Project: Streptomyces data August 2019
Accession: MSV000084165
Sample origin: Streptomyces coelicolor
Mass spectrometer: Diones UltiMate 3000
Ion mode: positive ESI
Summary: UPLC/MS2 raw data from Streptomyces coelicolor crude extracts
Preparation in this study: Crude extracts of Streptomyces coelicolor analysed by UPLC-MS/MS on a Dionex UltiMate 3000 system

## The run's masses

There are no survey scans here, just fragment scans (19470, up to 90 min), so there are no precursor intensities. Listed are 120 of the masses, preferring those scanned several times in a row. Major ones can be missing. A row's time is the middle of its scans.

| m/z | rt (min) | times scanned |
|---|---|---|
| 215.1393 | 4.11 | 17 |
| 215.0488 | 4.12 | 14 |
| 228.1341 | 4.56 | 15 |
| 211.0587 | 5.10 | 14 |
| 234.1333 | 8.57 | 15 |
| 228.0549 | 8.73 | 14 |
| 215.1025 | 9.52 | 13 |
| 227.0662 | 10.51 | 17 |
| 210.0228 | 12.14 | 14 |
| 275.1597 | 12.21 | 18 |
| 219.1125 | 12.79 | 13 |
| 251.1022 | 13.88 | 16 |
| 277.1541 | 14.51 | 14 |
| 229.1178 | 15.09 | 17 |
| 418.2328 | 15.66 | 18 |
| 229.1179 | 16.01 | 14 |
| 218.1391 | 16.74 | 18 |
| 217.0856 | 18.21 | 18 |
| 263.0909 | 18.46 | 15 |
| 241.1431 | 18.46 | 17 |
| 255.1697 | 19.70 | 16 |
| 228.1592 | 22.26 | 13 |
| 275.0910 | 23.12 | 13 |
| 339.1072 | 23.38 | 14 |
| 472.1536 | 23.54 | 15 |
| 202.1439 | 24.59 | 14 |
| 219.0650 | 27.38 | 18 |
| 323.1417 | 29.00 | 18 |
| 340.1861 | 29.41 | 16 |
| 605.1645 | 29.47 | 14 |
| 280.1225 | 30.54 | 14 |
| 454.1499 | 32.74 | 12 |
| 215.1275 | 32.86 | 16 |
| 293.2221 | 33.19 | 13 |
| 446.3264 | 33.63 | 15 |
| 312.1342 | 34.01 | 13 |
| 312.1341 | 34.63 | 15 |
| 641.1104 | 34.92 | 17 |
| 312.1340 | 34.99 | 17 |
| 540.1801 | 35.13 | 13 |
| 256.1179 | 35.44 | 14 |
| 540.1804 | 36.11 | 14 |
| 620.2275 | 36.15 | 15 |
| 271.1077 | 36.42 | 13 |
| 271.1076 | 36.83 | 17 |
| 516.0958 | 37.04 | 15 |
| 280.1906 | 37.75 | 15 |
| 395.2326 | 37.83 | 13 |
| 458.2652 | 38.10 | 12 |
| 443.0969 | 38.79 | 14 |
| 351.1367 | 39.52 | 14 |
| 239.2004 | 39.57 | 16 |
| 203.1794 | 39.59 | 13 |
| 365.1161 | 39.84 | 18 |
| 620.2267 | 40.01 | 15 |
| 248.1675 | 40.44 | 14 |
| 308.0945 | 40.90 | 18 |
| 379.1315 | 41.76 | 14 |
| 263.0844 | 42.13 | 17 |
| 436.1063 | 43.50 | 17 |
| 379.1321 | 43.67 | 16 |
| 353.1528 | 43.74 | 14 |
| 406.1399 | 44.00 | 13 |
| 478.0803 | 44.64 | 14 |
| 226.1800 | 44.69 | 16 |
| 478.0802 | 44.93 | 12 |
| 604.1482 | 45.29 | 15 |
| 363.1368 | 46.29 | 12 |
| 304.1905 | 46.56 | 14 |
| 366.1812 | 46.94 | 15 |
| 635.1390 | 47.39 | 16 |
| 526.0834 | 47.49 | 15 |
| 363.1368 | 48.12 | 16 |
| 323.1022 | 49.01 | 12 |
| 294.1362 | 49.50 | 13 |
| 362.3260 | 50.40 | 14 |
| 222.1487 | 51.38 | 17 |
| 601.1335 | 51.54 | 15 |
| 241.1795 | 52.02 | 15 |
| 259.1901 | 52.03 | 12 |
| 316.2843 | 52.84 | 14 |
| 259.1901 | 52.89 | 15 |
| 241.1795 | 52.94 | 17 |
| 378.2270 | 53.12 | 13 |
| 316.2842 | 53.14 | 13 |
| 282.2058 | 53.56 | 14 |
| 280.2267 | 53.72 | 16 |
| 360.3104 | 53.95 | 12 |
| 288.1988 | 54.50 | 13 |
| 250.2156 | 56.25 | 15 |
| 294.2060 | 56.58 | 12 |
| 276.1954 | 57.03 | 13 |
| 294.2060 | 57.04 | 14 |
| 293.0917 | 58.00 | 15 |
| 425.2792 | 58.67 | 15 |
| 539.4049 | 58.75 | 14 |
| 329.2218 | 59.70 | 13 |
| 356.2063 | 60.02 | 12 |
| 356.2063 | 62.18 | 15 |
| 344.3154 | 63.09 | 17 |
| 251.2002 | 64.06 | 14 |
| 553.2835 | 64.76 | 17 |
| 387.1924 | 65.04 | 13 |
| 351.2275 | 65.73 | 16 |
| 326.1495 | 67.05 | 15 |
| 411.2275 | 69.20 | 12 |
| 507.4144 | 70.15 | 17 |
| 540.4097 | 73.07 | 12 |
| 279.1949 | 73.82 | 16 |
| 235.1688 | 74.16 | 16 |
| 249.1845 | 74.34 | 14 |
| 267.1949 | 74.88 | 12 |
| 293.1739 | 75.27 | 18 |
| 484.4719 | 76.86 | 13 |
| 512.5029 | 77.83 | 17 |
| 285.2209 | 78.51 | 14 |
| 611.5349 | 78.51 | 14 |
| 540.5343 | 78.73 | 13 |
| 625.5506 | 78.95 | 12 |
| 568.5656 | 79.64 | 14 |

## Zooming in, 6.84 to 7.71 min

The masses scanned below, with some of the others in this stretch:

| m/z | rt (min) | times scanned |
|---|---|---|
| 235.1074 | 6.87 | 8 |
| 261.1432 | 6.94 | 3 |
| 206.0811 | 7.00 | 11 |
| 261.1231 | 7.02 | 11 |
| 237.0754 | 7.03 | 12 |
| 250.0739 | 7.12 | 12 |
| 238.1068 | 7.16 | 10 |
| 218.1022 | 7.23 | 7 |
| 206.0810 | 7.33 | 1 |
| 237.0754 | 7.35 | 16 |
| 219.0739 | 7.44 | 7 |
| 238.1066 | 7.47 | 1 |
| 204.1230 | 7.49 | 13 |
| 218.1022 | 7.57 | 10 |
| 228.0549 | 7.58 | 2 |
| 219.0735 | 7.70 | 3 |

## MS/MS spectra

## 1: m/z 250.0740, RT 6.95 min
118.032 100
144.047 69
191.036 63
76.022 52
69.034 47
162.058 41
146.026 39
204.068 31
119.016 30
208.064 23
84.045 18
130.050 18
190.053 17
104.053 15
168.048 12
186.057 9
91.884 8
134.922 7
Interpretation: Likely formula C9H15NO5S ([M+H]+, ion C9H16NO5S+). Class: Carboxylic acids and derivatives.
Possible structures for C9H15NO5S [M+H]+ (probability):
CC(=O)NC(CSCC(C)C(=O)O)C(=O)O: 0.35
3-[(2R)-2-acetamido-2-carboxyethyl]sulfanylbutanoic acid, CC(=O)NC(CSC(C)CC(=O)O)C(=O)O: 0.26
not listed: 0.39
Peaks:
69.034 C4H5O+
76.022 C2H6NS+
84.045 C4H6NO+
104.053 C4H10NS+
118.032 C4H8NOS+
119.016 C4H7O2S+
130.050 C5H8NO3+
144.047 C6H10NOS+
146.026 C5H8NO2S+
162.058 C6H12NO2S+ (C3H4O3 lost)
168.048 C8H10NOS+
186.057 C8H12NO2S+ (CH2O2 + H2O lost)
190.053 C7H12NO3S+ (C2H4O2 lost)
191.036 C7H11O4S+ (C2H5NO lost)
204.068 C8H14NO3S+ (CH2O2 lost)
208.064 C7H14NO4S+ (C2H2O lost)

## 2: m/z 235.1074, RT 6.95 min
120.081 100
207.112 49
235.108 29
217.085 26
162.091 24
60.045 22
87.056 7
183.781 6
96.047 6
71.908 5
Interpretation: Likely formula C12H14N2O3 ([M+H]+, ion C12H15N2O3+). Class: Carboxylic acids and derivatives.
Possible structures (probability):
CYCLO(-PHE-SER), O=C1NC(Cc2ccccc2)C(=O)NC1CO as [M+H]+: 0.19
Ser-phe, NC(CO)C(=O)NC(Cc1ccccc1)C(=O)O as [M+H-H2O]+: 0.12
not listed: 0.69
Peaks:
60.045 C2H6NO+
87.056 C3H7N2O+
120.081 C8H10N+
162.091 C10H12NO+ (C2H3NO2 lost)
207.112 C11H15N2O2+ (CO lost)
235.108 C12H15N2O3+ (precursor)

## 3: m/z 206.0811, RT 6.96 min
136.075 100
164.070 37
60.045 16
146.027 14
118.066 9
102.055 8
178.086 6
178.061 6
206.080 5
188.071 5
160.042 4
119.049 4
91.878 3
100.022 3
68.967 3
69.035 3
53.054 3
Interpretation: Ion formula C11H12NO3+; adduct and structure open.
Peaks:
60.045 C2H6NO+
102.055 C4H8NO2+
118.066 C8H8N+ (C3H4O3 lost)
136.075 C8H10NO+ (C3H2O2 lost)
164.070 C9H10NO2+ (C2H2O lost)
178.086 C10H12NO2+ (CO lost)
188.071 C11H10NO2+ (H2O lost)
206.080 C11H12NO3+ (precursor)

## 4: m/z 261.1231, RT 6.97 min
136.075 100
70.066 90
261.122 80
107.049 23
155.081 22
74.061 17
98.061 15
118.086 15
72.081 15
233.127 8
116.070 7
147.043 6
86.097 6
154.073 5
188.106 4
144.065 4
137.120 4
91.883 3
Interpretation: [M+H]+ of cyclo(tyrosyl-prolyl) (C14H16N2O3); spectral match. O=C1C(Cc2ccc(O)cc2)N=C(O)C2CCCN12. Belongs to Organic acids and derivatives / Carboxylic acids and derivatives.
Peaks:
70.066 C4H8N+ pyrrolinium (proline/pyrrolidine immonium)
98.061 C5H8NO+
107.049 C7H7O+ hydroxybenzyl
136.075 C8H10NO+ tyrosine immonium
147.043 C9H7O2+
155.081 C7H11N2O2+ (piece *C1N=C(O)C2CCCN2C1=O)
188.106 C12H14NO+ (C2H3NO2 lost)
233.127 C13H17N2O2+ (CO lost)
261.122 C14H17N2O3+ (precursor)

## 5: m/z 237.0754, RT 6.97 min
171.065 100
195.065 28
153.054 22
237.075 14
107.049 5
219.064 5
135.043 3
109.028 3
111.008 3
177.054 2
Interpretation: Likely formula C12H12O5 ([M+H]+, ion C12H13O5+).
Peaks:
107.049 C7H7O+
153.054 C8H9O3+ (C4H4O2 lost)
171.065 C8H11O4+ (C4H2O lost)
195.065 C10H11O4+ (C2H2O lost)
219.064 C12H11O4+ (H2O lost)
237.075 C12H13O5+ (precursor)

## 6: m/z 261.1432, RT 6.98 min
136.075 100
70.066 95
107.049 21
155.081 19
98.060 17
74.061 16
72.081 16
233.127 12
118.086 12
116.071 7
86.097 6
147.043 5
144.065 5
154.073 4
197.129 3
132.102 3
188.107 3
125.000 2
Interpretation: By mass alone: 118.086 C5H12NO2+, 116.071 C5H10NO2+, 98.060 C5H8NO+, 86.097 C5H12N+, 74.061 C3H8NO+, 72.081 C4H10N+, 70.066 C4H8N+. Often a marker: 70.066 (proline immonium); isomers are possible. Tentative formulas, best first: C11H21N2O5+, score 0.35.

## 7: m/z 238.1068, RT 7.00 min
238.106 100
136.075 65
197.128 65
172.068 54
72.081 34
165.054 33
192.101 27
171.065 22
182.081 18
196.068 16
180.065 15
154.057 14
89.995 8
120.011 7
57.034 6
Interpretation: [M+H]+ of C12H15NO4; a weak lead is 3-(4-hydroxyphenyl)-2-(propanoylamino)propanoic acid, CCC(=O)NC(Cc1ccc(O)cc1)C(=O)O or something close to it. Class: Carboxylic acids and derivatives.
Possible structures for C12H15NO4 [M+H]+ (probability):
3-(4-hydroxyphenyl)-2-(propanoylamino)propanoic acid, CCC(=O)NC(Cc1ccc(O)cc1)C(=O)O: 0.48
not listed: 0.52
Peaks:
57.034 C3H5O+
72.081 C4H10N+
136.075 C8H10NO+
165.054 C9H9O3+ (C3H7NO lost)
171.065 C8H11O4+ (C4H5N lost)
180.065 C9H10NO3+ (C3H6O lost)
182.081 C9H12NO3+ (C3H4O lost)
192.101 C11H14NO2+ (CH2O2 lost)
238.106 C12H16NO4+ (precursor)

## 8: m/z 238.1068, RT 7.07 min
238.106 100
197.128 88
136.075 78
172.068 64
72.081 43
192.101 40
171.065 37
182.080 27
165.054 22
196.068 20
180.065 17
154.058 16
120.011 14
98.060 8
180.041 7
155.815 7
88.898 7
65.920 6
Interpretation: Ion formula C12H16NO4+; adduct and structure open. Class: Carboxylic acids and derivatives.
Peaks:
72.081 C4H10N+
98.060 C5H8NO+
136.075 C8H10NO+
165.054 C9H9O3+ (C3H7NO lost)
171.065 C8H11O4+ (C4H5N lost)
180.065 C9H10NO3+ (C3H6O lost)
182.080 C9H12NO3+ (C3H4O lost)
192.101 C11H14NO2+ (CH2O2 lost)
238.106 C12H16NO4+ (precursor)

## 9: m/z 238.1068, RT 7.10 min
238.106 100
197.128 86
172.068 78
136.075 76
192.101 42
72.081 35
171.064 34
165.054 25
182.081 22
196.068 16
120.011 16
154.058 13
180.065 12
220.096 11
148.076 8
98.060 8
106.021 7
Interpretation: Ion formula C12H16NO4+; adduct and structure open. Class: Carboxylic acids and derivatives.
Peaks:
72.081 C4H10N+
98.060 C5H8NO+
136.075 C8H10NO+
148.076 C9H10NO+ (C3H6O3 lost)
165.054 C9H9O3+ (C3H7NO lost)
171.064 C8H11O4+ (C4H5N lost)
180.065 C9H10NO3+ (C3H6O lost)
182.081 C9H12NO3+ (C3H4O lost)
192.101 C11H14NO2+ (CH2O2 lost)
220.096 C12H14NO3+ (H2O lost)
238.106 C12H16NO4+ (precursor)

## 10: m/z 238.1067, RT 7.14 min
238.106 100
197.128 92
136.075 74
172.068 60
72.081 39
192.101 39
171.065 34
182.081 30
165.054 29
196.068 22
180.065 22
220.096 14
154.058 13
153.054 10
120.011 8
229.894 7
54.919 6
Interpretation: Ion formula C12H16NO4+; adduct and structure open. Class: Carboxylic acids and derivatives.
Peaks:
72.081 C4H10N+
136.075 C8H10NO+
153.054 C8H9O3+ (C4H7NO lost)
165.054 C9H9O3+ (C3H7NO lost)
171.065 C8H11O4+ (C4H5N lost)
180.065 C9H10NO3+ (C3H6O lost)
182.081 C9H12NO3+ (C3H4O lost)
192.101 C11H14NO2+ (CH2O2 lost)
220.096 C12H14NO3+ (H2O lost)
238.106 C12H16NO4+ (precursor)

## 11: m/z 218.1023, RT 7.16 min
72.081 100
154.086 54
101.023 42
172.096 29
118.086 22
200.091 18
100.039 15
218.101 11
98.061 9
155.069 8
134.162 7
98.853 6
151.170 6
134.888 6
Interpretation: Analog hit: 2-(3-carboxypropanoylamino)-3-methylpentanoic acid | CCC(C)C(N=C(O)CCC(=O)O)C(=O)O | [M+H]+ | delta -14.0157 | -CH2. Likely C9H15NO5, observed as [M+H]+. Most simply one CH2 fewer (demethylated form or lower homolog), position undetermined. The formula is firmer than the structure.
Peaks:
72.081 C4H10N+
100.039 C4H6NO2+
101.023 C4H5O3+
118.086 C5H12NO2+
154.086 C8H12NO2+ (CH2O2 + H2O lost)
172.096 C8H14NO3+ (CH2O2 lost)
200.091 C9H14NO4+ (H2O lost)
218.101 C9H16NO5+ (precursor)

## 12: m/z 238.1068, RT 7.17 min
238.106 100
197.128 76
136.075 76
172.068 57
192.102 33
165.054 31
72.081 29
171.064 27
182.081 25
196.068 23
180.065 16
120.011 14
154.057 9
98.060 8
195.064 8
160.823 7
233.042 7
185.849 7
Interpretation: Ion formula C12H16NO4+; adduct and structure open. Class: Carboxylic acids and derivatives.
Peaks:
72.081 C4H10N+
98.060 C5H8NO+
136.075 C8H10NO+
165.054 C9H9O3+ (C3H7NO lost)
171.064 C8H11O4+ (C4H5N lost)
180.065 C9H10NO3+ (C3H6O lost)
182.081 C9H12NO3+ (C3H4O lost)
192.102 C11H14NO2+ (CH2O2 lost)
195.064 C10H11O4+ (C2H5N lost)
238.106 C12H16NO4+ (precursor)

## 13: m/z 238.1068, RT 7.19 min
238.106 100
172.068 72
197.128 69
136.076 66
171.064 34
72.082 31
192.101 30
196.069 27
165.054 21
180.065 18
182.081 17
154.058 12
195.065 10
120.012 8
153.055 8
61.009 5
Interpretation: Ion formula C12H16NO4+; adduct and structure open. Class: Carboxylic acids and derivatives.
Peaks:
72.082 C4H10N+
136.076 C8H10NO+
153.055 C8H9O3+ (C4H7NO lost)
165.054 C9H9O3+ (C3H7NO lost)
171.064 C8H11O4+ (C4H5N lost)
180.065 C9H10NO3+ (C3H6O lost)
182.081 C9H12NO3+ (C3H4O lost)
192.101 C11H14NO2+ (CH2O2 lost)
195.065 C10H11O4+ (C2H5N lost)
238.106 C12H16NO4+ (precursor)

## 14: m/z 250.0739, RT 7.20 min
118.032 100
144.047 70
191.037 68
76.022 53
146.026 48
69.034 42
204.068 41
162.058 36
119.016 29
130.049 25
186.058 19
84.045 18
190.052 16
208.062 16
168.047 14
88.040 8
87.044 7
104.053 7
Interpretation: Likely formula C9H15NO5S ([M+H]+, ion C9H16NO5S+). Class: Carboxylic acids and derivatives.
Possible structures for C9H15NO5S [M+H]+ (probability):
CC(=O)NC(CSCC(C)C(=O)O)C(=O)O: 0.35
3-[(2R)-2-acetamido-2-carboxyethyl]sulfanylbutanoic acid, CC(=O)NC(CSC(C)CC(=O)O)C(=O)O: 0.26
not listed: 0.39
Peaks:
69.034 C4H5O+
76.022 C2H6NS+
84.045 C4H6NO+
87.044 C4H7O2+
88.040 C3H6NO2+
104.053 C4H10NS+
118.032 C4H8NOS+
119.016 C4H7O2S+
130.049 C5H8NO3+
144.047 C6H10NOS+
146.026 C5H8NO2S+
162.058 C6H12NO2S+ (C3H4O3 lost)
168.047 C8H10NOS+
186.058 C8H12NO2S+ (CH2O2 + H2O lost)
190.052 C7H12NO3S+ (C2H4O2 lost)
191.037 C7H11O4S+ (C2H5NO lost)
204.068 C8H14NO3S+ (CH2O2 lost)
208.062 C7H14NO4S+ (C2H2O lost)

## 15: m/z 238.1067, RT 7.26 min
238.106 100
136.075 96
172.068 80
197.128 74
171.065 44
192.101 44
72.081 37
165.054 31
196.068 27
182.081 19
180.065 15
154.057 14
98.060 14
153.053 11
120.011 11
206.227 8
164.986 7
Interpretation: [M+H]+ of C12H15NO4; a weak lead is 3-(4-hydroxyphenyl)-2-(propanoylamino)propanoic acid, CCC(=O)NC(Cc1ccc(O)cc1)C(=O)O or something close to it. Class: Carboxylic acids and derivatives.
Possible structures for C12H15NO4 [M+H]+ (probability):
3-(4-hydroxyphenyl)-2-(propanoylamino)propanoic acid, CCC(=O)NC(Cc1ccc(O)cc1)C(=O)O: 0.48
not listed: 0.52
Peaks:
72.081 C4H10N+
98.060 C5H8NO+
136.075 C8H10NO+
153.053 C8H9O3+ (C4H7NO lost)
165.054 C9H9O3+ (C3H7NO lost)
171.065 C8H11O4+ (C4H5N lost)
180.065 C9H10NO3+ (C3H6O lost)
182.081 C9H12NO3+ (C3H4O lost)
192.101 C11H14NO2+ (CH2O2 lost)
238.106 C12H16NO4+ (precursor)

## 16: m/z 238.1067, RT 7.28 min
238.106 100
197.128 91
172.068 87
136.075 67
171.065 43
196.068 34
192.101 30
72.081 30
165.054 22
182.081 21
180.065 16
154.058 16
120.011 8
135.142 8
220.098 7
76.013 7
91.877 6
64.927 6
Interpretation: Ion formula C12H16NO4+; adduct and structure open. Class: Carboxylic acids and derivatives.
Peaks:
72.081 C4H10N+
136.075 C8H10NO+
165.054 C9H9O3+ (C3H7NO lost)
171.065 C8H11O4+ (C4H5N lost)
180.065 C9H10NO3+ (C3H6O lost)
182.081 C9H12NO3+ (C3H4O lost)
192.101 C11H14NO2+ (CH2O2 lost)
220.098 C12H14NO3+ (H2O lost)
238.106 C12H16NO4+ (precursor)

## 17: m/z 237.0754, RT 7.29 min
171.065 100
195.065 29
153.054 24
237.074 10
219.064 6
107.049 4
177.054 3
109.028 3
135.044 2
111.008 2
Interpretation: Likely formula C12H12O5 ([M+H]+, ion C12H13O5+).
Peaks:
153.054 C8H9O3+ (C4H4O2 lost)
171.065 C8H11O4+ (C4H2O lost)
195.065 C10H11O4+ (C2H2O lost)
219.064 C12H11O4+ (H2O lost)
237.074 C12H13O5+ (precursor)

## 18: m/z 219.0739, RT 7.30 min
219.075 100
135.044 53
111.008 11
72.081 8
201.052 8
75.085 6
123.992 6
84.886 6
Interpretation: By mass alone: 111.008 C5H3O3+, 72.081 C4H10N+.

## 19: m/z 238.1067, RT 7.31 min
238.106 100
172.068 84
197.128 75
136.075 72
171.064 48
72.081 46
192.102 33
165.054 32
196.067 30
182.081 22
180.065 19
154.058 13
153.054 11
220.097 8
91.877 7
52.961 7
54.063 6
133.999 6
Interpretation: Likely formula C12H15NO4 ([M+H]+, ion C12H16NO4+). Class: Carboxylic acids and derivatives.
Possible structures for C12H15NO4 [M+H]+ (probability):
3-(4-hydroxyphenyl)-2-(propanoylamino)propanoic acid, CCC(=O)NC(Cc1ccc(O)cc1)C(=O)O: 0.20
not listed: 0.80
Peaks:
72.081 C4H10N+
136.075 C8H10NO+
153.054 C8H9O3+ (C4H7NO lost)
165.054 C9H9O3+ (C3H7NO lost)
171.064 C8H11O4+ (C4H5N lost)
180.065 C9H10NO3+ (C3H6O lost)
182.081 C9H12NO3+ (C3H4O lost)
192.102 C11H14NO2+ (CH2O2 lost)
220.097 C12H14NO3+ (H2O lost)
238.106 C12H16NO4+ (precursor)

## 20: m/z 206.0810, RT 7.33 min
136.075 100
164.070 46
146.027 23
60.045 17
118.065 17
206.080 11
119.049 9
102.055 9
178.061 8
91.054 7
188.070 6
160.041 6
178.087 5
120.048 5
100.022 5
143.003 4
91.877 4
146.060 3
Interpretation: Ion formula C11H12NO3+; adduct and structure open.
Peaks:
60.045 C2H6NO+
91.054 C7H7+
102.055 C4H8NO2+
118.065 C8H8N+ (C3H4O3 lost)
119.049 C8H7O+ (C3H5NO2 lost)
136.075 C8H10NO+ (C3H2O2 lost)
164.070 C9H10NO2+ (C2H2O lost)
178.087 C10H12NO2+ (CO lost)
188.070 C11H10NO2+ (H2O lost)
206.080 C11H12NO3+ (precursor)

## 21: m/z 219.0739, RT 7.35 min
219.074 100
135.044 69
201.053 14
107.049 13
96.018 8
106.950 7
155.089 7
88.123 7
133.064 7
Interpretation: By mass alone: 107.049 C7H7O+, 96.018 C3H2N3O+.

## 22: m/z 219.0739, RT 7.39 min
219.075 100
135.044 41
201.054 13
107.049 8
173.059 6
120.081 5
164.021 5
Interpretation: By mass alone: 120.081 C8H10N+, 107.049 C7H7O+.

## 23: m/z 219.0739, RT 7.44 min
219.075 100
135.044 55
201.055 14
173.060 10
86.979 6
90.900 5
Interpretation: Ion formula probably C9H12N2NaO3+.
Peaks:
135.044 C8H7O2+ (CH5N2NaO lost)
219.075 C9H12N2NaO3+ (precursor)

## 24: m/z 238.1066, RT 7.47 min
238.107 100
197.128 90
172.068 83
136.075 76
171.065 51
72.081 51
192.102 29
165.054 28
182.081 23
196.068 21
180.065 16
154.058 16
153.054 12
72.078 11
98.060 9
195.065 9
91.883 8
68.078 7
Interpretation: Ion formula C12H16NO4+; adduct and structure open. Class: Carboxylic acids and derivatives.
Peaks:
72.081 C4H10N+
98.060 C5H8NO+
136.075 C8H10NO+
153.054 C8H9O3+ (C4H7NO lost)
165.054 C9H9O3+ (C3H7NO lost)
171.065 C8H11O4+ (C4H5N lost)
180.065 C9H10NO3+ (C3H6O lost)
182.081 C9H12NO3+ (C3H4O lost)
192.102 C11H14NO2+ (CH2O2 lost)
195.065 C10H11O4+ (C2H5N lost)
238.107 C12H16NO4+ (precursor)

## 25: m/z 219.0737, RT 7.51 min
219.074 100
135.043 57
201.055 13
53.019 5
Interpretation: Ion formula probably C9H12N2NaO3+.
Peaks:
135.043 C8H7O2+ (CH5N2NaO lost)
219.074 C9H12N2NaO3+ (precursor)

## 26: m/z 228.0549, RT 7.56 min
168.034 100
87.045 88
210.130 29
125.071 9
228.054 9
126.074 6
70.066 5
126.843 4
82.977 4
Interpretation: [M+H]+ of C8H15Cl2NO2; best candidate, uncertain: 2-[bis(2-chloroethyl)amino]ethyl acetate, CC(=O)OCCN(CCCl)CCCl. Class: Organonitrogen compounds.
Possible structures for C8H15Cl2NO2 [M+H]+ (probability):
2-[bis(2-chloroethyl)amino]ethyl acetate, CC(=O)OCCN(CCCl)CCCl: 0.68
not listed: 0.32
Peaks:
70.066 C4H8N+
87.045 C4H7O2+
168.034 C6H12Cl2N+ (C2H4O2 lost)
228.054 C8H16Cl2NO2+ (precursor)

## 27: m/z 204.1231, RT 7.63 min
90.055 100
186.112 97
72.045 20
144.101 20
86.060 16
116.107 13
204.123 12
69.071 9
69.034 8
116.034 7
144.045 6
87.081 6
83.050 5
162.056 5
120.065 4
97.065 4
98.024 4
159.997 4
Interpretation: Ion formula C9H18NO4+; adduct and structure open. Class: Carboxylic acids and derivatives.
Peaks:
69.034 C4H5O+
69.071 C5H9+
72.045 C3H6NO+
83.050 C5H7O+
86.060 C4H8NO+
87.081 C5H11O+
90.055 C3H8NO2+
116.034 C4H6NO3+ (C5H12O lost)
116.107 C6H14NO+ (C3H4O3 lost)
120.065 C4H10NO3+ (C5H8O lost)
144.101 C7H14NO2+ (C2H4O2 lost)
186.112 C9H16NO3+ (H2O lost)
204.123 C9H18NO4+ (precursor)

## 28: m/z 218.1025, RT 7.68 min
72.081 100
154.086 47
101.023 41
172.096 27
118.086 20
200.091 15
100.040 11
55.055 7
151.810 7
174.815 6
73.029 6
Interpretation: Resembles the [M+H]+ spectrum of 2-(3-carboxypropanoylamino)-3-methylpentanoic acid (CCC(C)C(N=C(O)CCC(=O)O)C(=O)O, m/z 232.1179); the precursor differs by -CH2. That gives C9H15NO5 ([M+H]+). Most simply one CH2 fewer (demethylated form or lower homolog), position undetermined.
Peaks:
55.055 C4H7+
72.081 C4H10N+
73.029 C3H5O2+
100.040 C4H6NO2+
101.023 C4H5O3+
118.086 C5H12NO2+
154.086 C8H12NO2+ (CH2O2 + H2O lost)
172.096 C8H14NO3+ (CH2O2 lost)
200.091 C9H14NO4+ (H2O lost)

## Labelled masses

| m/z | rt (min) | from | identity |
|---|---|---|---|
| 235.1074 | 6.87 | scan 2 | probably C12H14N2O3 [M+H]+ |
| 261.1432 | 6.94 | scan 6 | unassigned |
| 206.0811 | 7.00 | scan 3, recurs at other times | C11H12NO3+ (perhaps background, or a peak's tail) |
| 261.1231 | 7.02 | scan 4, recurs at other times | putatively cyclo(tyrosyl-prolyl), C14H16N2O3 [M+H]+ (perhaps background, or a peak's tail) |
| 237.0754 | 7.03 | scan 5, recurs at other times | probably C12H12O5 [M+H]+ (perhaps background, or a peak's tail) |
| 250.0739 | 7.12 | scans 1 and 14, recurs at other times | probably C9H15NO5S [M+H]+ (perhaps background, or a peak's tail) |
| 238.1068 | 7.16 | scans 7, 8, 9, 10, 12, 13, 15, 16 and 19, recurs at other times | tentatively 3-(4-hydroxyphenyl)-2-(propanoylamino)propanoic acid or an isomer, C12H15NO4 [M+H]+ (perhaps background, or a peak's tail) |
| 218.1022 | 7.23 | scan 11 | probably C9H15NO5 [M+H]+ |
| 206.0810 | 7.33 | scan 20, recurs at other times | C11H12NO3+ (perhaps background, or a peak's tail) |
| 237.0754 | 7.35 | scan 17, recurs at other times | probably C12H12O5 [M+H]+ (perhaps background, or a peak's tail) |
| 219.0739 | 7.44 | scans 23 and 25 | tentatively C9H12N2NaO3+ |
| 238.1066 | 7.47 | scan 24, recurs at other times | C12H16NO4+ (perhaps background, or a peak's tail) |
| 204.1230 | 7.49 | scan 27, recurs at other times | C9H18NO4+ (perhaps background, or a peak's tail) |
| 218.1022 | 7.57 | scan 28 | probably C9H15NO5 [M+H]+ |
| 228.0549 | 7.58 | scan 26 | tentatively 2-[bis(2-chloroethyl)amino]ethyl acetate, C8H15Cl2NO2 [M+H]+ |
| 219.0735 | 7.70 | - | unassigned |